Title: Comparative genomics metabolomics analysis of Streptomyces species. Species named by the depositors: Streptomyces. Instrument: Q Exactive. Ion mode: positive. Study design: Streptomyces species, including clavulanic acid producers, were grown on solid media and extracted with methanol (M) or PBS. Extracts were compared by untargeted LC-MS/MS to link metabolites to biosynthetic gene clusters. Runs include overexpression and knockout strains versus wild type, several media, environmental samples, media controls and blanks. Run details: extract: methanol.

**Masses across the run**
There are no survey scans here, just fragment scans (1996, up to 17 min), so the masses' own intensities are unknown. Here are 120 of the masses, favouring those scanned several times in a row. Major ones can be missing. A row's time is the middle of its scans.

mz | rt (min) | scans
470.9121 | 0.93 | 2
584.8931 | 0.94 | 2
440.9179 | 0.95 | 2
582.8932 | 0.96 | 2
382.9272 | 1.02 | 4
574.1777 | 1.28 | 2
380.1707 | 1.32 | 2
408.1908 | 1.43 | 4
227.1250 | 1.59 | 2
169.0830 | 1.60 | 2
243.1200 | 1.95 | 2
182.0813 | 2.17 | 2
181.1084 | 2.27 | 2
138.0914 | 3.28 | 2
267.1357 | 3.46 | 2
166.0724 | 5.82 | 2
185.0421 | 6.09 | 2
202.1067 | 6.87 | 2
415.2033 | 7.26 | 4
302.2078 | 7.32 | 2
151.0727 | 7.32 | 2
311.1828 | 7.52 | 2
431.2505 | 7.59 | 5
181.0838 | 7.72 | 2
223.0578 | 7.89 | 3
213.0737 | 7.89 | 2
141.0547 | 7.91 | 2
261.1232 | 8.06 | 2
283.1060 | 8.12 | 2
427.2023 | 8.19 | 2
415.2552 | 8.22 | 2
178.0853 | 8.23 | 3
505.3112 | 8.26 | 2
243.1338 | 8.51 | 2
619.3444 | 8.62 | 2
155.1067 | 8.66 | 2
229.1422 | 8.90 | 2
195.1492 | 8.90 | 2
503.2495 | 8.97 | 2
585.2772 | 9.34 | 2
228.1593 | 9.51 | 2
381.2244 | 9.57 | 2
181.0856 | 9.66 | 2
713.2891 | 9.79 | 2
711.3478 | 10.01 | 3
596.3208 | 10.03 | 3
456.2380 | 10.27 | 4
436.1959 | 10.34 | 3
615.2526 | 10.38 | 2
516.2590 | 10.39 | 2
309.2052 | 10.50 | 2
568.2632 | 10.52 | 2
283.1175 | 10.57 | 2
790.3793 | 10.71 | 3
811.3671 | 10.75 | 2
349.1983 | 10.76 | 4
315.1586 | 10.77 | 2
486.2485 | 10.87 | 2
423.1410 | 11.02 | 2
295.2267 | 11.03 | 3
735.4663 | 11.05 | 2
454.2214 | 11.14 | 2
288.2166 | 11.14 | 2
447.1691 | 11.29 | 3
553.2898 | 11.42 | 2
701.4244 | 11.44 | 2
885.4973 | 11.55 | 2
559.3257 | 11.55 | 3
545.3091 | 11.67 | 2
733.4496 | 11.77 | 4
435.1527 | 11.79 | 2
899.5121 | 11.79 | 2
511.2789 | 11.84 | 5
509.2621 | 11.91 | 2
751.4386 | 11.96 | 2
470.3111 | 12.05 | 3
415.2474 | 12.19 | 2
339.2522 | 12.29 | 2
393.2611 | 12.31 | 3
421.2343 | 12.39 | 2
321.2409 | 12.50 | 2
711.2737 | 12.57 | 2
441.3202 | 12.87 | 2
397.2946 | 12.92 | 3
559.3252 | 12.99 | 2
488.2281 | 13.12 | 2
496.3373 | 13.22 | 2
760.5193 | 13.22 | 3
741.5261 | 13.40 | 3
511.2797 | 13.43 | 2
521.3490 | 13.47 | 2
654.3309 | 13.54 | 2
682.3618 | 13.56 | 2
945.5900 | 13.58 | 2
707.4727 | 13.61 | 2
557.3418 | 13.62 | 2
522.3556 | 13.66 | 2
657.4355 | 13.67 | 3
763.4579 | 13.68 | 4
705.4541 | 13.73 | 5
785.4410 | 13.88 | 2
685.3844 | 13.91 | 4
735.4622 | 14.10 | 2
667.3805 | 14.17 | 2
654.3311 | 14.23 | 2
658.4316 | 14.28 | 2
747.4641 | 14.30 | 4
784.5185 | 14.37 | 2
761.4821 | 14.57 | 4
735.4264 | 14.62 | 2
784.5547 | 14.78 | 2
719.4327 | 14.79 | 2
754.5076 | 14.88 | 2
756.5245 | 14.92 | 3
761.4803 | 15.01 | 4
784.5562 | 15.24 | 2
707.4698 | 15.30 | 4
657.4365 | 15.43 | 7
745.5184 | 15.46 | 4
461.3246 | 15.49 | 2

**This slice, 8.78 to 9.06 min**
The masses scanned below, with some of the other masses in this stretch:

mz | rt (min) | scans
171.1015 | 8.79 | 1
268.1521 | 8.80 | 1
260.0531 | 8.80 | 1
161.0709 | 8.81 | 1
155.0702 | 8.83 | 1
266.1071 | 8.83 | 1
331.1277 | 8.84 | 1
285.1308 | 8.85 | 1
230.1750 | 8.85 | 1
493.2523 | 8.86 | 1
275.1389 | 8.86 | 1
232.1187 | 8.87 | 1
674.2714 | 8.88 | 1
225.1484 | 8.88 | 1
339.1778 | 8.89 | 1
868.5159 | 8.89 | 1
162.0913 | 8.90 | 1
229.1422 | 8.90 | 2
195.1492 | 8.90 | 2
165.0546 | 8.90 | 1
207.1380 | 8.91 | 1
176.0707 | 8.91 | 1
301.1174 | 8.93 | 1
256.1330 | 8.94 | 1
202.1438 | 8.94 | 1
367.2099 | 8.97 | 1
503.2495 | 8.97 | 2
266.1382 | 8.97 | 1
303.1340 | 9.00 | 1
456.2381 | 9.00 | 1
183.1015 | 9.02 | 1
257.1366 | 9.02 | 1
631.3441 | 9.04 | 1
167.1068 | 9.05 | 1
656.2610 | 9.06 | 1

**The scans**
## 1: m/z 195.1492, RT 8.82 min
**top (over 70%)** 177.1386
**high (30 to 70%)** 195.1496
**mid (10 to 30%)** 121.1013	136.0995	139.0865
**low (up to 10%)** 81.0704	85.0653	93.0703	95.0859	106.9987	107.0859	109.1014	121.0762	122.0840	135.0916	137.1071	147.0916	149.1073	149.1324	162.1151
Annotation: Composition C11H19N2O+; not identified further.
Peak formulas, by exact mass: 93.0703 C7H9+ | 107.0859 C8H11+ (loss of C3H8N2O) | 121.0762 C7H9N2+ (loss of C4H10O) | 121.1013 C9H13+ (loss of C2H6N2O) | 135.0916 C8H11N2+ (loss of C3H8O) | 136.0995 C8H12N2+• | 137.1071 C8H13N2+ (loss of C3H6O) | 139.0865 C7H11N2O+ (loss of C4H8) | 177.1386 C11H17N2+ (loss of H2O) | 195.1496 C11H19N2O+ (precursor)

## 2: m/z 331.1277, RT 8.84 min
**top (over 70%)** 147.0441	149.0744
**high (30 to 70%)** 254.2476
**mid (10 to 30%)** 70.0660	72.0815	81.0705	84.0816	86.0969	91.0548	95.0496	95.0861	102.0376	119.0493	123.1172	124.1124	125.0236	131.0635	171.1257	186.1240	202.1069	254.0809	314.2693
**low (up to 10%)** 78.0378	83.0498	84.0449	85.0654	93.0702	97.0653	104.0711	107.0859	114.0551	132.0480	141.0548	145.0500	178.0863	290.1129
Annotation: Tentative composition C16H16N6NaO+.

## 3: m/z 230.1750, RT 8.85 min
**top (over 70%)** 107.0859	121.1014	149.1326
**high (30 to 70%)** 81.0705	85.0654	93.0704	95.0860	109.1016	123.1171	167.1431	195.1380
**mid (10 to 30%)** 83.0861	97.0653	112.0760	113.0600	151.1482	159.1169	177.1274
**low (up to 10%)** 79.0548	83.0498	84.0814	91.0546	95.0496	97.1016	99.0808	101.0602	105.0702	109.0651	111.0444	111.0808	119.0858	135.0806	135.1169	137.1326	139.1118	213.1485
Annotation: Composition C12H24NO3+; not identified further.
Peak formulas, by exact mass: 79.0548 C6H7+ | 81.0705 C6H9+ | 83.0498 C5H7O+ | 83.0861 C6H11+ | 85.0654 C5H9O+ | 91.0546 C7H7+ | 93.0704 C7H9+ | 95.0496 C6H7O+ | 95.0860 C7H11+ | 97.0653 C6H9O+ | 97.1016 C7H13+ | 101.0602 C5H9O2+ | 105.0702 C8H9+ | 107.0859 C8H11+ | 109.0651 C7H9O+ | 109.1016 C8H13+ | 111.0444 C6H7O2+ | 111.0808 C7H11O+ | 113.0600 C6H9O2+ | 119.0858 C9H11+ | 121.1014 C9H13+ | 123.1171 C9H15+ | 135.0806 C9H11O+ | 135.1169 C10H15+ | 137.1326 C10H17+ (loss of C2H7NO3) | 149.1326 C11H17+ | 151.1482 C11H19+ (loss of CH5NO3) | 159.1169 C12H15+ | 167.1431 C11H19O+ (loss of CH5NO2) | 177.1274 C12H17O+ (loss of 2 H2O + NH3) | 195.1380 C12H19O2+ (loss of H2O + NH3) | 213.1485 C12H21O3+ (loss of NH3)

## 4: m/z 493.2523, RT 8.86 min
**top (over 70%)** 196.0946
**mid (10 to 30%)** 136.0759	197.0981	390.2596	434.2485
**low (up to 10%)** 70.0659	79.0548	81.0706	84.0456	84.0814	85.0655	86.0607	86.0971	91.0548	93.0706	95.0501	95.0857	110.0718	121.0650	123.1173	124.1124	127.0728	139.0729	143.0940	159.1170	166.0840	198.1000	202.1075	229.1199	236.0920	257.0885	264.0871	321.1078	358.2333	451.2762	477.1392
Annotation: Low-mass fragments fit 136.0759 C8H10NO+, 124.1124 C8H14N+, 93.0706 C7H9+, 86.0971 C5H12N+, 86.0607 C4H8NO+, 84.0814 C5H10N+. Commonly read as 136.0759 (tyrosine immonium), though other structures fit. No formula scored well. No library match.

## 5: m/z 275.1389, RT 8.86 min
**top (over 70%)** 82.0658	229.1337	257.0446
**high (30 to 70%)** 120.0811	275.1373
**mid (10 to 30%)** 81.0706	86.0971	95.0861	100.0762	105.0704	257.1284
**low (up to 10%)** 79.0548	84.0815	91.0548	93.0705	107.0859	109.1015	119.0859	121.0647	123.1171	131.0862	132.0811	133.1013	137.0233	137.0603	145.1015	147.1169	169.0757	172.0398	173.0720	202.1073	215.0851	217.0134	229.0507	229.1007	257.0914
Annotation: Ion C15H19N2O3+, likely [M+H]+ of C15H18N2O3; structure open.
Peak formulas, by exact mass: 79.0548 C6H7+ | 81.0706 C6H9+ | 82.0658 C5H8N+ | 84.0815 C5H10N+ | 86.0971 C5H12N+ | 91.0548 C7H7+ | 93.0705 C7H9+ | 95.0861 C7H11+ | 100.0762 C5H10NO+ | 105.0704 C8H9+ | 107.0859 C8H11+ | 109.1015 C8H13+ | 119.0859 C9H11+ | 120.0811 C8H10N+ | 121.0647 C8H9O+ | 123.1171 C9H15+ | 131.0862 C10H11+ | 132.0811 C9H10N+ | 133.1013 C10H13+ | 145.1015 C11H13+ | 147.1169 C11H15+ | 169.0757 C11H9N2+ | 172.0398 C10H6NO2+ | 173.0720 C10H9N2O+ | 229.1337 C14H17N2O+ (loss of CH2O2) | 257.1284 C15H17N2O2+ (loss of H2O) | 275.1373 C15H19N2O3+ (precursor)
Possible structures for C15H18N2O3 [M+H]+ (probability): O=C(O)C(Cc1ccccc1)NC(=O)C1CCC=CN1 (in silico) (0.11) | other (0.89)

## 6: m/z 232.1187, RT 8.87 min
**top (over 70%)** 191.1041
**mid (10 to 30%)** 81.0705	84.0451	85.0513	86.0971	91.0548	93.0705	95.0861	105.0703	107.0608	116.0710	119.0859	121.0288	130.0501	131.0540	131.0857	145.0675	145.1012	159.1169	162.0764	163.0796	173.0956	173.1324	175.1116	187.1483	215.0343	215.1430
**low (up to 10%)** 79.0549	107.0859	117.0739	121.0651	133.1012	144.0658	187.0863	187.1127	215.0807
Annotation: Low-mass fragments fit 162.0764 C6H12NO4+, 159.1169 C12H15+, 144.0658 C6H10NO3+, 130.0501 C5H8NO3+, 116.0710 C5H10NO2+, 107.0608 C6H7N2+, 95.0861 C7H11+, 93.0705 C7H9+, 86.0971 C5H12N+, 84.0451 C4H6NO+, 81.0705 C6H9+, 79.0549 C6H7+. Commonly read as 84.0451 (glutamate or glutamine fragment), though other structures fit. No formula scored well. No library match.

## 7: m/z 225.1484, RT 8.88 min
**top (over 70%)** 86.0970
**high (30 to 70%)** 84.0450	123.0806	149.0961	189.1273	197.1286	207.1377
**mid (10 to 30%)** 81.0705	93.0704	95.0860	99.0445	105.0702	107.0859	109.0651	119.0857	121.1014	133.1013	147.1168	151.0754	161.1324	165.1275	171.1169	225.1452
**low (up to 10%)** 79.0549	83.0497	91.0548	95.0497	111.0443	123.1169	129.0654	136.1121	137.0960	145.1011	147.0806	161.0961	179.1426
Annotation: Neutral losses: H2O to 207.1377, 2 H2O to 189.1273, 3 H2O to 171.1169, CH2O2 + H2O to 161.1324. Low-mass fragments fit 165.1275 C11H17O+, 161.1324 C12H17+, 149.0961 C10H13O+, 147.1168 C11H15+, 137.0960 C9H13O+, 133.1013 C10H13+, 123.1169 C9H15+, 123.0806 C8H11O+, 121.1014 C9H13+, 119.0857 C9H11+, 111.0443 C6H7O2+, 109.0651 C7H9O+, 107.0859 C8H11+, 105.0702 C8H9+, 99.0445 C5H7O2+, 95.0860 C7H11+, 95.0497 C6H7O+, 93.0704 C7H9+, 91.0548 C7H7+, 86.0970 C5H12N+, 83.0497 C5H7O+, 81.0705 C6H9+, 79.0549 C6H7+. Commonly read as 86.0970 (leucine or isoleucine immonium), though other structures fit. No formula scored well. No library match.

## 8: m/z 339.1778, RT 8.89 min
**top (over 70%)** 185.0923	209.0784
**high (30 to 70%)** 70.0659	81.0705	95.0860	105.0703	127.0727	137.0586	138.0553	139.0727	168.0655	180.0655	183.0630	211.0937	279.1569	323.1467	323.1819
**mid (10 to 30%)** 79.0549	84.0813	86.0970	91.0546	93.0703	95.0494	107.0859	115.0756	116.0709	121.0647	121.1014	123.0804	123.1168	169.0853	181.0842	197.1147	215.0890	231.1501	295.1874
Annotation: Neutral losses: CO2 to 295.1874, C2H4O2 to 279.1569. Low-mass fragments fit 138.0553 C7H8NO2+, 123.1168 C9H15+, 123.0804 C8H11O+, 121.1014 C9H13+, 121.0647 C8H9O+, 116.0709 C5H10NO2+, 115.0756 C6H11O2+, 107.0859 C8H11+, 105.0703 C8H9+, 95.0860 C7H11+, 95.0494 C6H7O+, 93.0703 C7H9+, 91.0546 C7H7+, 86.0970 C5H12N+, 84.0813 C5H10N+, 81.0705 C6H9+, 79.0549 C6H7+. Commonly read as 91.0546 (benzyl or tropylium), 86.0970 (leucine or isoleucine immonium), 84.0813 (lysine or pipecolate immonium), though other structures fit. No formula scored well. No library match.

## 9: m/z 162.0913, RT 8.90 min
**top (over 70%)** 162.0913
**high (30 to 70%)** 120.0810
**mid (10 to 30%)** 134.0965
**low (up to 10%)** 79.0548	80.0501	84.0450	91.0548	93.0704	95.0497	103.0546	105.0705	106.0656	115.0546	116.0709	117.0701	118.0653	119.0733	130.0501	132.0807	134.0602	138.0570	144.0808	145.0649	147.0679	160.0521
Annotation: Composition C10H12NO+; not identified further.
Peak formulas, by exact mass: 80.0501 C5H6N+ (loss of C5H6O) | 84.0450 C4H6NO+ (loss of C6H6) | 91.0548 C7H7+ (loss of C3H5NO) | 93.0704 C7H9+ (loss of C3H3NO) | 95.0497 C6H7O+ (loss of C4H5N) | 117.0701 C9H9+ (loss of CH3NO) | 118.0653 C8H8N+ (loss of C2H4O) | 120.0810 C8H10N+ (loss of C2H2O) | 134.0965 C9H12N+ (loss of CO) | 144.0808 C10H10N+ (loss of H2O) | 162.0913 C10H12NO+ (precursor)

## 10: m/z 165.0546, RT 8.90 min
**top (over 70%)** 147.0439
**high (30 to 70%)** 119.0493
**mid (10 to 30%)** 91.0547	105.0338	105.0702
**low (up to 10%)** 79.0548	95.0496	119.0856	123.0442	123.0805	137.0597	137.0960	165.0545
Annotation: Composition C9H9O3+; not identified further.
Peak formulas, by exact mass: 91.0547 C7H7+ (loss of C2H2O3) | 105.0338 C7H5O+ (loss of C2H4O2) | 119.0493 C8H7O+ (loss of CH2O2) | 137.0597 C8H9O2+ (loss of CO) | 147.0439 C9H7O2+ (loss of H2O) | 165.0545 C9H9O3+ (precursor)

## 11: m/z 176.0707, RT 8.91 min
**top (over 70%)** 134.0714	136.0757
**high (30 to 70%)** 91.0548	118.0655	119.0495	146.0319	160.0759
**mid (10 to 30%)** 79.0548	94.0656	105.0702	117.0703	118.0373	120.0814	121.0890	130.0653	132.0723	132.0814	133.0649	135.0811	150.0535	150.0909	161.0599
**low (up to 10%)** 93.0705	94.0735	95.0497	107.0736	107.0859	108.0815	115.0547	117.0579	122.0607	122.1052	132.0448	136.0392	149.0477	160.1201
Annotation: Composition C10H10NO2+; not identified further.
Peak formulas, by exact mass: 79.0548 C6H7+ (loss of C4H3NO2) | 91.0548 C7H7+ (loss of C3H3NO2) | 93.0705 C7H9+ (loss of C3HNO2) | 94.0656 C6H8N+ (loss of C4H2O2) | 95.0497 C6H7O+ (loss of C4H3NO) | 105.0702 C8H9+ (loss of C2HNO2) | 115.0547 C9H7+ (loss of CH3NO2) | 117.0703 C9H9+ (loss of CHNO2) | 118.0655 C8H8N+ (loss of C2H2O2) | 119.0495 C8H7O+ (loss of C2H3NO) | 120.0814 C8H10N+ (loss of C2O2) | 122.0607 C7H8NO+ (loss of C3H2O) | 130.0653 C9H8N+ (loss of CH2O2) | 132.0448 C8H6NO+ (loss of C2H4O) | 132.0814 C9H10N+ (loss of CO2) | 133.0649 C9H9O+ (loss of HNCO) | 136.0392 C7H6NO2+ (loss of C3H4)

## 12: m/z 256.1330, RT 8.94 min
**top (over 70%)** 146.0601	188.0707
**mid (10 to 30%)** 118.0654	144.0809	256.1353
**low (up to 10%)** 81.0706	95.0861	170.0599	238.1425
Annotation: Composition C16H18NO2+; not identified further.
Peak formulas, by exact mass: 118.0654 C8H8N+ | 144.0809 C10H10N+ | 146.0601 C9H8NO+ | 170.0599 C11H8NO+ (loss of C5H10O) | 188.0707 C11H10NO2+ (loss of C5H8) | 256.1353 C16H18NO2+ (precursor)

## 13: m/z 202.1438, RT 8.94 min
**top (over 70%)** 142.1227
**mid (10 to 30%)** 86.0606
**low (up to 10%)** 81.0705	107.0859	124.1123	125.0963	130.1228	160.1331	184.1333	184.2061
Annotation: Ion C10H20NO3+, likely [M+H]+ of C10H19NO3; structure open.
Peak formulas, by exact mass: 81.0705 C6H9+ | 86.0606 C4H8NO+ | 125.0963 C8H13O+ (loss of C2H7NO2) | 130.1228 C7H16NO+ (loss of C3H4O2) | 142.1227 C8H16NO+ (loss of C2H4O2) | 160.1331 C8H18NO2+ (loss of C2H2O) | 184.1333 C10H18NO2+ (loss of H2O)

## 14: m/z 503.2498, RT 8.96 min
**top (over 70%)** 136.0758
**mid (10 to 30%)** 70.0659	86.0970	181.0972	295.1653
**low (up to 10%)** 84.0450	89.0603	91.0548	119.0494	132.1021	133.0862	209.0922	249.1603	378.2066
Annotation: Ion C25H35N4O7+, likely [M+H]+ of C25H34N4O7; structure open. Class: Polypeptides.
Peak formulas, by exact mass: 70.0659 C4H8N+ | 84.0450 C4H6NO+ | 86.0970 C5H12N+ | 91.0548 C7H7+ | 119.0494 C8H7O+ | 136.0758 C8H10NO+ | 181.0972 C9H13N2O2+ | 209.0922 C10H13N2O3+ | 295.1653 C15H23N2O4+

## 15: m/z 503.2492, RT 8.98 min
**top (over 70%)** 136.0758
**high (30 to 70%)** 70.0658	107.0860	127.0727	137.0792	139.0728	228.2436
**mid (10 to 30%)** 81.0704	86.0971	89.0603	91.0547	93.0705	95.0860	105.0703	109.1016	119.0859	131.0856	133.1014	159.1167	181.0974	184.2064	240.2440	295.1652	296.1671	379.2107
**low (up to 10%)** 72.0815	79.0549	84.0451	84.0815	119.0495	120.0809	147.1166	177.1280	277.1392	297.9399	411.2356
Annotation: Ion C25H35N4O7+, likely [M+H]+ of C25H34N4O7; structure open. A better scan would help confirm this.
Peak formulas, by exact mass: 70.0658 C4H8N+ | 72.0815 C4H10N+ | 79.0549 C6H7+ | 81.0704 C6H9+ | 84.0451 C4H6NO+ | 84.0815 C5H10N+ | 86.0971 C5H12N+ | 91.0547 C7H7+ | 93.0705 C7H9+ | 95.0860 C7H11+ | 105.0703 C8H9+ | 107.0860 C8H11+ | 109.1016 C8H13+ | 119.0495 C8H7O+ | 119.0859 C9H11+ | 120.0809 C8H10N+ | 131.0856 C10H11+ | 133.1014 C10H13+ | 136.0758 C8H10NO+ | 147.1166 C11H15+ | 159.1167 C12H15+ | 177.1280 C12H17O+ | 181.0974 C9H13N2O2+ | 184.2064 C12H26N+ | 277.1392 C11H21N2O6+ | 295.1652 C15H23N2O4+ | 379.2107 C19H29N3O5+•

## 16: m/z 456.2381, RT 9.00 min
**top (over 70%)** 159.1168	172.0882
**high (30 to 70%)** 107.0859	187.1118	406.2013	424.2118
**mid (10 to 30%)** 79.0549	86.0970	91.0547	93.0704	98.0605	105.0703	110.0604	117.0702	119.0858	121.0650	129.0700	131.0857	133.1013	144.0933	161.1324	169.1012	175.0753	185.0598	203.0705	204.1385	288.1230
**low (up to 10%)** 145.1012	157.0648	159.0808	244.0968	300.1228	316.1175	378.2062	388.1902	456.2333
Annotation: Tentative composition C26H34NO6+.
Peak formulas, by exact mass: 79.0549 C6H7+ | 86.0970 C5H12N+ | 91.0547 C7H7+ | 93.0704 C7H9+ | 98.0605 C5H8NO+ | 105.0703 C8H9+ | 107.0859 C8H11+ | 110.0604 C6H8NO+ | 117.0702 C9H9+ | 119.0858 C9H11+ | 121.0650 C8H9O+ | 129.0700 C10H9+ | 131.0857 C10H11+ | 133.1013 C10H13+ | 144.0933 C11H12+• | 145.1012 C11H13+ | 157.0648 C11H9O+ | 159.0808 C11H11O+ | 159.1168 C12H15+ | 161.1324 C12H17+ | 169.1012 C13H13+ | 172.0882 C12H12O+• | 175.0753 C11H11O2+ | 185.0598 C12H9O2+ | 187.1118 C13H15O+ | 203.0705 C12H11O3+ | 204.1385 C13H18NO+ | 244.0968 C14H14NO3+ | 288.1230 C16H18NO4+ | 300.1228 C17H18NO4+ | 316.1175 C17H18NO5+ | 378.2062 C24H28NO3+ (loss of C2H6O3) | 388.1902 C25H26NO3+ | 406.2013 C25H28NO4+ | 424.2118 C25H30NO5+ (loss of CH4O)

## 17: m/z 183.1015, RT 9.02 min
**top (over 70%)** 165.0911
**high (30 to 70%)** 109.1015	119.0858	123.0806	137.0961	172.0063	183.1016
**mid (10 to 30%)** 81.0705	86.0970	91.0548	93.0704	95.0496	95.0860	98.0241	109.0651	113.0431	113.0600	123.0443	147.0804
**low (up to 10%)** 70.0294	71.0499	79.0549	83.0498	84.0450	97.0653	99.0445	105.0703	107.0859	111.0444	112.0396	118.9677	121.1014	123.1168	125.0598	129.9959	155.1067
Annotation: Neutral losses: H2O to 165.0911, CH2O2 to 137.0961, C2H4O2 to 123.0806, C2H2O3 to 109.1015. Low-mass fragments fit 155.1067 C9H15O2+, 137.0961 C9H13O+, 125.0598 C7H9O2+, 123.1168 C9H15+, 123.0806 C8H11O+, 123.0443 C7H7O2+, 121.1014 C9H13+, 119.0858 C9H11+, 113.0600 C6H9O2+, 112.0396 C5H6NO2+, 111.0444 C6H7O2+, 109.1015 C8H13+, 109.0651 C7H9O+, 107.0859 C8H11+, 95.0860 C7H11+, 95.0496 C6H7O+, 93.0704 C7H9+, 91.0548 C7H7+, 81.0705 C6H9+, 79.0549 C6H7+. No formula scored well. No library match.

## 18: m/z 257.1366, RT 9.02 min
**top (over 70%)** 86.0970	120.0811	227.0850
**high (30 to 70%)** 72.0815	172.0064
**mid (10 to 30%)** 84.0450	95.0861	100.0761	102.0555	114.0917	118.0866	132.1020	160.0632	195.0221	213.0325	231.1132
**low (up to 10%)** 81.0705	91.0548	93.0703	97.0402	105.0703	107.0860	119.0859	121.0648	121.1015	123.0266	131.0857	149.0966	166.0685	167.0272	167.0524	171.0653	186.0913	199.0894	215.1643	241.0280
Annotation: Low-mass fragments fit 132.1020 C6H14NO2+, 120.0811 C8H10N+, 118.0866 C5H12NO2+, 114.0917 C6H12NO+, 105.0703 C8H9+, 100.0761 C5H10NO+, 97.0402 C4H5N2O+, 95.0861 C7H11+, 93.0703 C7H9+, 91.0548 C7H7+, 86.0970 C5H12N+, 84.0450 C4H6NO+, 81.0705 C6H9+. Commonly read as 120.0811 (phenylalanine immonium), 86.0970 (leucine or isoleucine immonium), 84.0450 (glutamate or glutamine fragment), though other structures fit. No formula scored well. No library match.

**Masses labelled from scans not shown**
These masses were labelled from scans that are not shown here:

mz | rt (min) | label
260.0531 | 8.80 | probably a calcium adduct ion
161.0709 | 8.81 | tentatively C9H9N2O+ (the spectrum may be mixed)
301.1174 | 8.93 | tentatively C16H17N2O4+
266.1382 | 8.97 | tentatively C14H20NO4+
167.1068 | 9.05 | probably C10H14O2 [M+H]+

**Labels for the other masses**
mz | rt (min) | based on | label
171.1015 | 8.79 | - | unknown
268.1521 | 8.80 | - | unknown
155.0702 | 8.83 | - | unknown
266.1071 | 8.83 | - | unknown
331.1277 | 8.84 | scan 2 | tentatively C16H16N6NaO+
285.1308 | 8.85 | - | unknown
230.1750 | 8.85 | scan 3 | C12H24NO3+
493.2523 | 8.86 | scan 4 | unknown
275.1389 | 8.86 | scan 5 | probably C15H18N2O3 [M+H]+
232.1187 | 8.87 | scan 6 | unknown
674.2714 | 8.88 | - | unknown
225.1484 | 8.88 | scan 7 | unknown
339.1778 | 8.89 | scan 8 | unknown
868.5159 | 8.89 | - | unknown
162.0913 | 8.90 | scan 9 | C10H12NO+
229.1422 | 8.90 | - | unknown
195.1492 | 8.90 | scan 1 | C11H19N2O+
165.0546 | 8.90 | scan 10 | C9H9O3+
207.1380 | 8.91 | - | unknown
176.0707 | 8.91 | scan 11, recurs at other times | C10H10NO2+ (perhaps background, or a peak's tail)
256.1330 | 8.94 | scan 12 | C16H18NO2+
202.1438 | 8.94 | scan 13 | probably C10H19NO3 [M+H]+
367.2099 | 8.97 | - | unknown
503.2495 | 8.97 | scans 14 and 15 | probably C25H34N4O7 [M+H]+
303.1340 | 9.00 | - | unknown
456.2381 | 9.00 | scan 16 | tentatively C26H34NO6+
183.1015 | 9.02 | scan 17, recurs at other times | unknown (perhaps background, or a peak's tail)
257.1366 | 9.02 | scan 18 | unknown
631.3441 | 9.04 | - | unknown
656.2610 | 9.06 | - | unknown